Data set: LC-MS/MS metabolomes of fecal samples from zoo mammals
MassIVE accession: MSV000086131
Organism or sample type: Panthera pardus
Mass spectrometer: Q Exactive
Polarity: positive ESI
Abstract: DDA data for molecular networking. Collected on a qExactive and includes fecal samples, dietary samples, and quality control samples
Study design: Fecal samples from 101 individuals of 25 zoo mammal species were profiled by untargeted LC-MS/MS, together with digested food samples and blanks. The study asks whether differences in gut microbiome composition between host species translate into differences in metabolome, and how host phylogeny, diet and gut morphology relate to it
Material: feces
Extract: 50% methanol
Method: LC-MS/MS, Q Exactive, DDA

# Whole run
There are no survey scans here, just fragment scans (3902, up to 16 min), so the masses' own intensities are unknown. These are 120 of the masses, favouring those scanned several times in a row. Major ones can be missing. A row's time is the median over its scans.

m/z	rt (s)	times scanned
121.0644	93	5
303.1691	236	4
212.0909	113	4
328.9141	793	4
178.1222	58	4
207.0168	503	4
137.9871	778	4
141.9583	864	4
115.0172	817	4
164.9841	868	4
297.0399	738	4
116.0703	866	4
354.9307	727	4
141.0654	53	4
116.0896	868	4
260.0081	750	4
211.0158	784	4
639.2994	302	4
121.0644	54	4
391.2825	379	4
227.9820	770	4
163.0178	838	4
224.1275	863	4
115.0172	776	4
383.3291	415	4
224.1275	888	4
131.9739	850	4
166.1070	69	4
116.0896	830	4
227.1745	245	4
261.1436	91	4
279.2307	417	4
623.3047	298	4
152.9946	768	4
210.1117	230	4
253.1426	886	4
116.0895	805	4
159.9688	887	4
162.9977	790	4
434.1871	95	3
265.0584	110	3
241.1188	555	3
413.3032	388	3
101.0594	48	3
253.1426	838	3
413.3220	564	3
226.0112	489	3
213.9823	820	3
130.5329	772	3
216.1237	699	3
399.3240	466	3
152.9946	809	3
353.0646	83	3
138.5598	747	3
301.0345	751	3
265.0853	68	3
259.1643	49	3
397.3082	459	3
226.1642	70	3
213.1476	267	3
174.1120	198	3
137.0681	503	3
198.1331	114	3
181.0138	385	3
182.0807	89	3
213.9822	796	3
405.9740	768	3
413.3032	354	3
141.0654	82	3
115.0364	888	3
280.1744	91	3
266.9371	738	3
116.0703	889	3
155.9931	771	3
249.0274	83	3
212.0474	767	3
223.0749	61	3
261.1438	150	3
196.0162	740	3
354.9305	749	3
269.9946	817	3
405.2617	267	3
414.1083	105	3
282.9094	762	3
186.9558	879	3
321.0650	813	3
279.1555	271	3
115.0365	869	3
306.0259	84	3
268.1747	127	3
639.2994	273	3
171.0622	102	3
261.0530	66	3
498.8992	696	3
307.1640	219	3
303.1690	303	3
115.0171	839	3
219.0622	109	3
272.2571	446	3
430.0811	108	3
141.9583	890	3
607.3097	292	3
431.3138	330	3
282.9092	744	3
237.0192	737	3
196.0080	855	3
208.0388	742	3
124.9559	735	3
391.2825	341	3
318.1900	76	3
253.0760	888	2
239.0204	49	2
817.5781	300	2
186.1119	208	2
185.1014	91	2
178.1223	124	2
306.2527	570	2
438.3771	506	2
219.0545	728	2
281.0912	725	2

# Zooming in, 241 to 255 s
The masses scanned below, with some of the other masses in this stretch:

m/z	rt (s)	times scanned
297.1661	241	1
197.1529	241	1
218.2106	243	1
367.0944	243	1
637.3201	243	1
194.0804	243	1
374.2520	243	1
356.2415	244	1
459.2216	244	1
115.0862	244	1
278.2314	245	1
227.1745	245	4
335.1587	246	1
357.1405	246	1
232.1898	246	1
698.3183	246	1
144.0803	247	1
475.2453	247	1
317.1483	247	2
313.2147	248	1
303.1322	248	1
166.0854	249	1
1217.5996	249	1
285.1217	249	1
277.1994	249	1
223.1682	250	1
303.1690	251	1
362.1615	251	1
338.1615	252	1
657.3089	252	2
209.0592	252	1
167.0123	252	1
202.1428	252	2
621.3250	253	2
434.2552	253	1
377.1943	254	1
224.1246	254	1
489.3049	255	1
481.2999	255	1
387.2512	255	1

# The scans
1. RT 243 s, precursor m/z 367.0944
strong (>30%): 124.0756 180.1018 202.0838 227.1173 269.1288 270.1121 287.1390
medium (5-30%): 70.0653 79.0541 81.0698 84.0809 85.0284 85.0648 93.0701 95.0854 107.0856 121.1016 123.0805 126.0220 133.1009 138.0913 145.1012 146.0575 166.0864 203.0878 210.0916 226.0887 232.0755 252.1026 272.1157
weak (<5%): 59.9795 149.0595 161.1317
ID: Losses from the precursor: SO3 to 287.1390. Formula candidates: C16H19N2O6S+ 0.80. If right, neutral C16H18N2O6S, [M+H]+. Assuming C16H19N2O6S+: assigned product ions: 287.1390 C16H19N2O3+, 270.1121 C16H16NO3+, 269.1288 C16H17N2O2+, 227.1173 C14H15N2O+, 226.0887 C11H16NO2S+, 210.0916 C14H12NO+, 180.1018 C10H14NO2+, 166.0864 C9H12NO2+, 161.1317 C12H17+, 149.0595 C9H9O2+, 145.1012 C11H13+, 138.0913 C8H12NO+, 133.1009 C10H13+, 126.0220 C2H8NO3S+, 124.0756 C7H10NO+, 123.0805 C8H11O+, 121.1016 C9H13+, 107.0856 C8H11+, 95.0854 C7H11+, 93.0701 C7H9+, 85.0648 C5H9O+, 85.0284 C4H5O2+, 84.0809 C5H10N+, 81.0698 C6H9+, 79.0541 C6H7+, 70.0653 C4H8N+. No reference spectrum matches.

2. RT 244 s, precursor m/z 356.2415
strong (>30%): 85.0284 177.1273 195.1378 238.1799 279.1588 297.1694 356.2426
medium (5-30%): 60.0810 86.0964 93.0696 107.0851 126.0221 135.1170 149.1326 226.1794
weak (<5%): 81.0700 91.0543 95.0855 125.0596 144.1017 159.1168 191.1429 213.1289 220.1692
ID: Lipid: CAR 12:2;O (C19H33NO5, [M+H]+).
Annotated peaks: 356.2426: C19H34NO5+ (precursor); 297.1694: C16H25O5+ (loss of C3H9N); 279.1588: C16H23O4+; 238.1799: C14H24NO2+; 226.1794: C13H24NO2+; 220.1692: C14H22NO+; 195.1378: C12H19O2+; 177.1273: C12H17O+; 149.1326: C11H17+; 144.1017: C7H14NO2+; 135.1170: C10H15+; 107.0851: C8H11+; 93.0696: C7H9+; 91.0543: C7H7+; 86.0964: C5H12N+; 85.0284: C4H5O2+; 81.0700: C6H9+; 60.0810: C3H10N+

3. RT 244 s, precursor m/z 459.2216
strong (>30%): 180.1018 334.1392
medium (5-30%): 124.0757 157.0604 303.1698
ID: Tentative composition C22H35O10+. A better scan would help confirm this. Much of the strong signal is not assigned to this ion.

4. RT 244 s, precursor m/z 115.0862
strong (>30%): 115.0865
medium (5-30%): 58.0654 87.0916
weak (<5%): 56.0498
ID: [M+H]+ of C5H10N2O; best candidate, uncertain: 1,3-Dimethyl-2-imidazolidinone, CN1CCN(C)C1=O. (p = 0.68).
Chance of each structure for C5H10N2O [M+H]+: 1,3-Dimethyl-2-imidazolidinone, CN1CCN(C)C1=O, p=68%; 1-methylpiperazin-2-one, CN1CCNCC1=O, p=7%; something else, p=25%
Annotated peaks: 115.0865: C5H11N2O+ (precursor); 87.0916: C4H11N2+ (loss of CO); 58.0654: C3H8N+ (loss of C2H3NO); 56.0498: C3H6N+ (loss of C2H5NO)

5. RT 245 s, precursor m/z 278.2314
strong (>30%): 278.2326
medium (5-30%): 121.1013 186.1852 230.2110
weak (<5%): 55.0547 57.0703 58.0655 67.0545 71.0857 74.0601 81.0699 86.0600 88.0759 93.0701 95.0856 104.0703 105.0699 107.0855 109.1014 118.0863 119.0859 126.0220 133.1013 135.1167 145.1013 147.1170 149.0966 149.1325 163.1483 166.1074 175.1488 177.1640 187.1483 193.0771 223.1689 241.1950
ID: Tentative composition C14H32NO4+. (p = 0.54).
Annotated peaks: 278.2326: C14H32NO4+ (precursor); 230.2110: C13H28NO2+ (loss of CH4O2); 186.1852: C11H24NO+ (loss of C3H8O3); 177.1640: C13H21+; 175.1488: C13H19+; 166.1074: C6H16NO4+; 163.1483: C12H19+; 149.1325: C11H17+; 147.1170: C11H15+; 135.1167: C10H15+; 121.1013: C9H13+; 119.0859: C9H11+; 109.1014: C8H13+; 107.0855: C8H11+; 105.0699: C8H9+; 104.0703: C4H10NO2+; 95.0856: C7H11+; 93.0701: C7H9+; 88.0759: C4H10NO+; 86.0600: C4H8NO+; 81.0699: C6H9+; 74.0601: C3H8NO+; 71.0857: C5H11+; 67.0545: C5H7+; 58.0655: C3H8N+; 57.0703: C4H9+

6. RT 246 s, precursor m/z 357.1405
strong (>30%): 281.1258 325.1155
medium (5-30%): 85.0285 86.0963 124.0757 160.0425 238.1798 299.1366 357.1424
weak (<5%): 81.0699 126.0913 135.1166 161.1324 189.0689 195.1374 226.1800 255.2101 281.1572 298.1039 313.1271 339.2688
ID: Likely formula C17H22N2O5 ([M+Na]+, ion C17H22N2NaO5+). (p = 0.76).
Annotated peaks: 357.1424: C17H22N2NaO5+ (precursor); 325.1155: C16H18N2NaO4+ (loss of CH4O); 299.1366: C15H20N2NaO3+ (loss of C2H2O2); 281.1258: C15H18N2NaO2+ (loss of C2H4O3); 124.0757: C7H10NO+; 86.0963: C5H12N+; 85.0285: C4H5O2+

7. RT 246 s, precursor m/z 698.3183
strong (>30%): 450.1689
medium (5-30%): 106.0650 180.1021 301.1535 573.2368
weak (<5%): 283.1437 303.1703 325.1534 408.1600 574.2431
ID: Likely formula C35H47N5O8S ([M+H]+, ion C35H48N5O8S+). (p = 0.71).
Chance of each structure for C35H47N5O8S [M+H]+: C=CC1=C(C)C(Cc2[nH]c(Cc3[nH]c(CC4NC(=O)C(CC)=C4C)c(C)c3CCC(=O)O)c(CCC(=O)NCCS(=O)(=O)O)c2C)NC1=O (in silico), p=15%; something else, p=85%
Annotated peaks: 573.2368: C28H37N4O7S+; 450.1689: C21H28N3O6S+; 180.1021: C10H14NO2+; 106.0650: C7H8N+

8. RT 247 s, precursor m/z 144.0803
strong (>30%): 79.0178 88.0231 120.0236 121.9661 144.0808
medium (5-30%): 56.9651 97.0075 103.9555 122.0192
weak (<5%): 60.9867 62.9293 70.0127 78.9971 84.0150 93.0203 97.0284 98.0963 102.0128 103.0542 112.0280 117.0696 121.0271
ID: Tentative composition C10H10N+. May be an in-source fragment. Much of the strong signal is not assigned to this ion.

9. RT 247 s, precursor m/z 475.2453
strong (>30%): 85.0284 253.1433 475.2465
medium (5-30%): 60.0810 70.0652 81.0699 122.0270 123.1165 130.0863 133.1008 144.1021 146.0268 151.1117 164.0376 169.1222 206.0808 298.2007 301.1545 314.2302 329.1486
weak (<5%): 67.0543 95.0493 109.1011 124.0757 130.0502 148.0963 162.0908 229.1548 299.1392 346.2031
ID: Likely formula C22H38N2O7S ([M+H]+, ion C22H39N2O7S+). (p = 0.77).
Chance of each structure for C22H38N2O7S [M+H]+: CCCCCC=CC(CC(=O)OC(CC(=O)[O-])C[N+](C)(C)C)SCC(NC(C)=O)C(=O)O (in silico), p=15%; something else, p=85%
Annotated peaks: 475.2465: C22H39N2O7S+ (precursor); 298.2007: C16H28NO4+; 253.1433: C14H21O4+; 206.0808: C11H12NO3+; 169.1222: C10H17O2+; 164.0376: C5H10NO3S+; 151.1117: C10H15O+; 146.0268: C5H8NO2S+; 144.1021: C7H14NO2+; 133.1008: C10H13+; 130.0863: C6H12NO2+; 123.1165: C9H15+; 122.0270: C3H8NO2S+; 85.0284: C4H5O2+; 81.0699: C6H9+; 70.0652: C4H8N+; 60.0810: C3H10N+

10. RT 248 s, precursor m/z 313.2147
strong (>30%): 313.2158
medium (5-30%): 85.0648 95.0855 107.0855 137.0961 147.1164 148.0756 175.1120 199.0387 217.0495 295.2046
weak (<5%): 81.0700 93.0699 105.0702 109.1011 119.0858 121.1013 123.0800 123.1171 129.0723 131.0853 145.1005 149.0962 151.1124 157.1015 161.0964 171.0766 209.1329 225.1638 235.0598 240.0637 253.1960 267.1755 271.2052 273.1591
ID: Composition C21H29O2+; not identified further. (p = 0.92). Likely class: Steroids and steroid derivatives.
Chance of each structure for C21H28O2 [M+H]+: dydrogesterone, CC(=O)C1CCC2C3C=CC4=CC(=O)CCC4(C)C3CCC12C, p=28%; pregna-4,9(11)-diene-3,20-dione, CC(=O)C1CCC2C3CCC4=CC(=O)CCC4(C)C3=CCC12C, p=9%; CC(=O)C1CCC2C3C(=O)C=C4C=CCCC4(C)C3CCC12C, p=8%; something else, p=55%
Annotated peaks: 313.2158: C21H29O2+ (precursor); 295.2046: C21H27O+ (loss of H2O); 271.2052: C19H27O+ (loss of C2H2O); 225.1638: C17H21+ (loss of C4H8O2); 209.1329: C16H17+; 175.1120: C12H15O+; 161.0964: C11H13O+; 157.1015: C12H13+; 151.1124: C10H15O+; 149.0962: C10H13O+; 147.1164: C11H15+; 145.1005: C11H13+; 137.0961: C9H13O+; 131.0853: C10H11+; 123.1171: C9H15+; 123.0800: C8H11O+; 121.1013: C9H13+; 119.0858: C9H11+; 109.1011: C8H13+; 107.0855: C8H11+; 105.0702: C8H9+; 95.0855: C7H11+; 93.0699: C7H9+; 85.0648: C5H9O+; 81.0700: C6H9+

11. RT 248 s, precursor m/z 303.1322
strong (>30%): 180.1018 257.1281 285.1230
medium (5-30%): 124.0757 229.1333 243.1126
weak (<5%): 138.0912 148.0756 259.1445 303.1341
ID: Composition C16H19N2O4+; not identified further. (p = 0.99).
Annotated peaks: 303.1341: C16H19N2O4+ (precursor); 285.1230: C16H17N2O3+ (loss of H2O); 257.1281: C15H17N2O2+ (loss of CH2O2); 243.1126: C14H15N2O2+ (loss of C2H4O2); 229.1333: C14H17N2O+ (loss of C2H2O3); 180.1018: C10H14NO2+; 124.0757: C7H10NO+

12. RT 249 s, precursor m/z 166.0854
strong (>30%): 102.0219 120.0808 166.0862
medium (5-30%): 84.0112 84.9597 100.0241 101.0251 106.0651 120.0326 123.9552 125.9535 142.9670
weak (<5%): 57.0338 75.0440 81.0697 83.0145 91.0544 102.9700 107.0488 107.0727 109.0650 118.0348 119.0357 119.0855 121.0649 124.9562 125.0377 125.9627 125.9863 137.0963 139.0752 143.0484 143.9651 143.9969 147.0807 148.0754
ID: Tentative composition C9H12NO2+.

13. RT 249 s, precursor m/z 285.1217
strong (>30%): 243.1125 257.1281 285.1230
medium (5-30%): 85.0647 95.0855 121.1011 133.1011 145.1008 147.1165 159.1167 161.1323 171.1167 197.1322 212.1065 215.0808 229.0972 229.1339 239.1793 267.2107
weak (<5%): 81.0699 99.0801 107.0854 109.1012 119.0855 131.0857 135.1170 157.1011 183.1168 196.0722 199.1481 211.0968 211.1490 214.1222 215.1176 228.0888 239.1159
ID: Composition C16H17N2O3+; not identified further. A better scan would help confirm this. (p = 0.90).
Annotated peaks: 285.1230: C16H17N2O3+ (precursor); 257.1281: C15H17N2O2+ (loss of CO); 243.1125: C14H15N2O2+ (loss of C2H2O); 229.1339: C14H17N2O+ (loss of C2O2); 229.0972: C13H13N2O2+ (loss of C3H4O); 215.0808: C12H11N2O2+ (loss of C4H6O); 212.1065: C14H14NO+ (loss of C2H3NO2); 197.1322: C15H17+ (loss of CN2O3); 171.1167: C13H15+; 159.1167: C12H15+; 145.1008: C11H13+; 133.1011: C10H13+; 131.0857: C10H11+; 121.1011: C9H13+; 119.0855: C9H11+; 109.1012: C8H13+; 107.0854: C8H11+; 95.0855: C7H11+; 85.0647: C5H9O+

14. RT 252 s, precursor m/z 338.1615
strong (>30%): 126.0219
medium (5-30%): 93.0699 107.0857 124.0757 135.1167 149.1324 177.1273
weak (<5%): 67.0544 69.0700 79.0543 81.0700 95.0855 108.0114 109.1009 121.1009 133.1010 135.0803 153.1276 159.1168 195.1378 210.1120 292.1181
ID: Likely formula C14H27NO6S ([M+H]+, ion C14H28NO6S+). (p = 0.72).
Annotated peaks: 177.1273: C12H17O+; 153.1276: C10H17O+; 149.1324: C11H17+; 135.1167: C10H15+; 126.0219: C2H8NO3S+; 124.0757: C7H10NO+; 108.0114: C2H6NO2S+; 107.0857: C8H11+; 93.0699: C7H9+; 81.0700: C6H9+

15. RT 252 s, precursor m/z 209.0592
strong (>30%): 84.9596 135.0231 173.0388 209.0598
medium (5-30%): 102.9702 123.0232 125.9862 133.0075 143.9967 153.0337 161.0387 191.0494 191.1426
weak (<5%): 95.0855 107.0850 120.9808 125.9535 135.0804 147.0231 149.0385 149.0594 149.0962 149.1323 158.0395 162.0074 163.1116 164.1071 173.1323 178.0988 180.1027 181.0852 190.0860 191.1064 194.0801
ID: Losses from the precursor: H2O to 191.0494, 2 H2O to 173.0388. No formula scored well. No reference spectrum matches.

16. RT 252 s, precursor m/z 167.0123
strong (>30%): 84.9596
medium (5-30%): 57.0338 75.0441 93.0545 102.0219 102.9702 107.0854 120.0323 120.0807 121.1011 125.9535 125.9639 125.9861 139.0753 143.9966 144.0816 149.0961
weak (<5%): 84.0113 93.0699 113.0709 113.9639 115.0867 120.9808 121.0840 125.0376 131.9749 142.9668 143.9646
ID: Probably not a sample metabolite as such: calcium adduct ion, CaC5H7N2O2+. A better scan would help confirm this. (p = 0.84)

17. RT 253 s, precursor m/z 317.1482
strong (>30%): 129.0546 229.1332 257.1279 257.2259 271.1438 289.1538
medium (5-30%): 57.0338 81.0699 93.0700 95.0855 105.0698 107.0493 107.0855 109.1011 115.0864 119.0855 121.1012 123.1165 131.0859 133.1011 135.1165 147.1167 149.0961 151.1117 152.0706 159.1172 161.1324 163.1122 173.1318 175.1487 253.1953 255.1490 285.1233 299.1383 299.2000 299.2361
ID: Likely formula C17H20N2O4 ([M+H]+, ion C17H21N2O4+). (p = 0.73).
Annotated peaks: 299.1383: C17H19N2O3+ (loss of H2O); 289.1538: C16H21N2O3+ (loss of CO); 285.1233: C16H17N2O3+ (loss of CH4O); 271.1438: C16H19N2O2+ (loss of CH2O2); 257.1279: C15H17N2O2+ (loss of C2H4O2); 255.1490: C16H19N2O+ (loss of CH2O3); 229.1332: C14H17N2O+ (loss of C3H4O3); 175.1487: C13H19+; 173.1318: C13H17+; 163.1122: C11H15O+; 161.1324: C12H17+; 159.1172: C12H15+; 152.0706: C8H10NO2+; 151.1117: C10H15O+; 149.0961: C10H13O+; 147.1167: C11H15+; 135.1165: C10H15+; 133.1011: C10H13+; 131.0859: C10H11+; 129.0546: C6H9O3+; 123.1165: C9H15+; 121.1012: C9H13+; 119.0855: C9H11+; 115.0864: C5H11N2O+; 109.1011: C8H13+; 107.0855: C8H11+; 107.0493: C7H7O+; 105.0698: C8H9+; 95.0855: C7H11+; 93.0700: C7H9+; 81.0699: C6H9+; 57.0338: C3H5O+

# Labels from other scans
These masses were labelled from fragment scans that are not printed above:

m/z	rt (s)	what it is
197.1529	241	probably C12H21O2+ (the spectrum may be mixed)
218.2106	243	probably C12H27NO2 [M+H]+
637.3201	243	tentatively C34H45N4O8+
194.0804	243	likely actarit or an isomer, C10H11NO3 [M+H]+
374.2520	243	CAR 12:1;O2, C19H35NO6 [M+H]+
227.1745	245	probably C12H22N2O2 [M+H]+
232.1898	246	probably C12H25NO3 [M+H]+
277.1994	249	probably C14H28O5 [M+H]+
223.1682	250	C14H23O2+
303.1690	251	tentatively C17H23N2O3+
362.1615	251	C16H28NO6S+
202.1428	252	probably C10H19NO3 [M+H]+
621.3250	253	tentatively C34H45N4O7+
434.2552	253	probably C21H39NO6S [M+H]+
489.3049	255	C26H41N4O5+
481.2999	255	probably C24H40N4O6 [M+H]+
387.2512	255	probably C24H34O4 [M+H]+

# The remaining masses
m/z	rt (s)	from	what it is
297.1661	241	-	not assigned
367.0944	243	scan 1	not assigned
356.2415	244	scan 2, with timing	CAR 12:2;O, C19H33NO5 [M+H]+, though it may just be [M+H-H2O]+ of the molecule that gives 374.2520 (CAR 12:1;O2)
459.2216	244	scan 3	tentatively C22H35O10+ (the spectrum may be mixed)
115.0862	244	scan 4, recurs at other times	tentatively 1,3-Dimethyl-2-imidazolidinone, C5H10N2O [M+H]+ (perhaps background, or a peak's tail)
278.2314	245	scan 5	tentatively C14H32NO4+
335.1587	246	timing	probably [M+H]+ of the molecule that gives 357.1405 (C17H22N2O5)
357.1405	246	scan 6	probably C17H22N2O5 [M+Na]+
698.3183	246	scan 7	probably C35H47N5O8S [M+H]+
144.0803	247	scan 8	tentatively C10H10N+ (the spectrum may be mixed)
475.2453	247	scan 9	probably C22H38N2O7S [M+H]+
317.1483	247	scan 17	probably C17H20N2O4 [M+H]+
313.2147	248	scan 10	C21H29O2+
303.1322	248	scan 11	C16H19N2O4+
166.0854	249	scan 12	tentatively C9H12NO2+
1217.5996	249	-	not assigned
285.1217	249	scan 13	probably C16H17N2O3+
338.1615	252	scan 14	probably C14H27NO6S [M+H]+
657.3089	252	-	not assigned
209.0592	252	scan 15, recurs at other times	not assigned (perhaps background, or a peak's tail)
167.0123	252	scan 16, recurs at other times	probably a calcium adduct ion (perhaps background, or a peak's tail)
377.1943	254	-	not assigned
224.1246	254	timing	probably [M+Na]+ of the molecule that gives 202.1428 (C10H19NO3)

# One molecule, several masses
- At 246 s, 2 masses probably come from one molecule, C17H22N2O5: 357.1405 [M+Na]+ and 335.1587 [M+H]+.
- At 252 s, 2 masses probably come from one molecule, C10H19NO3: 202.1428 [M+H]+ and 224.1246 [M+Na]+.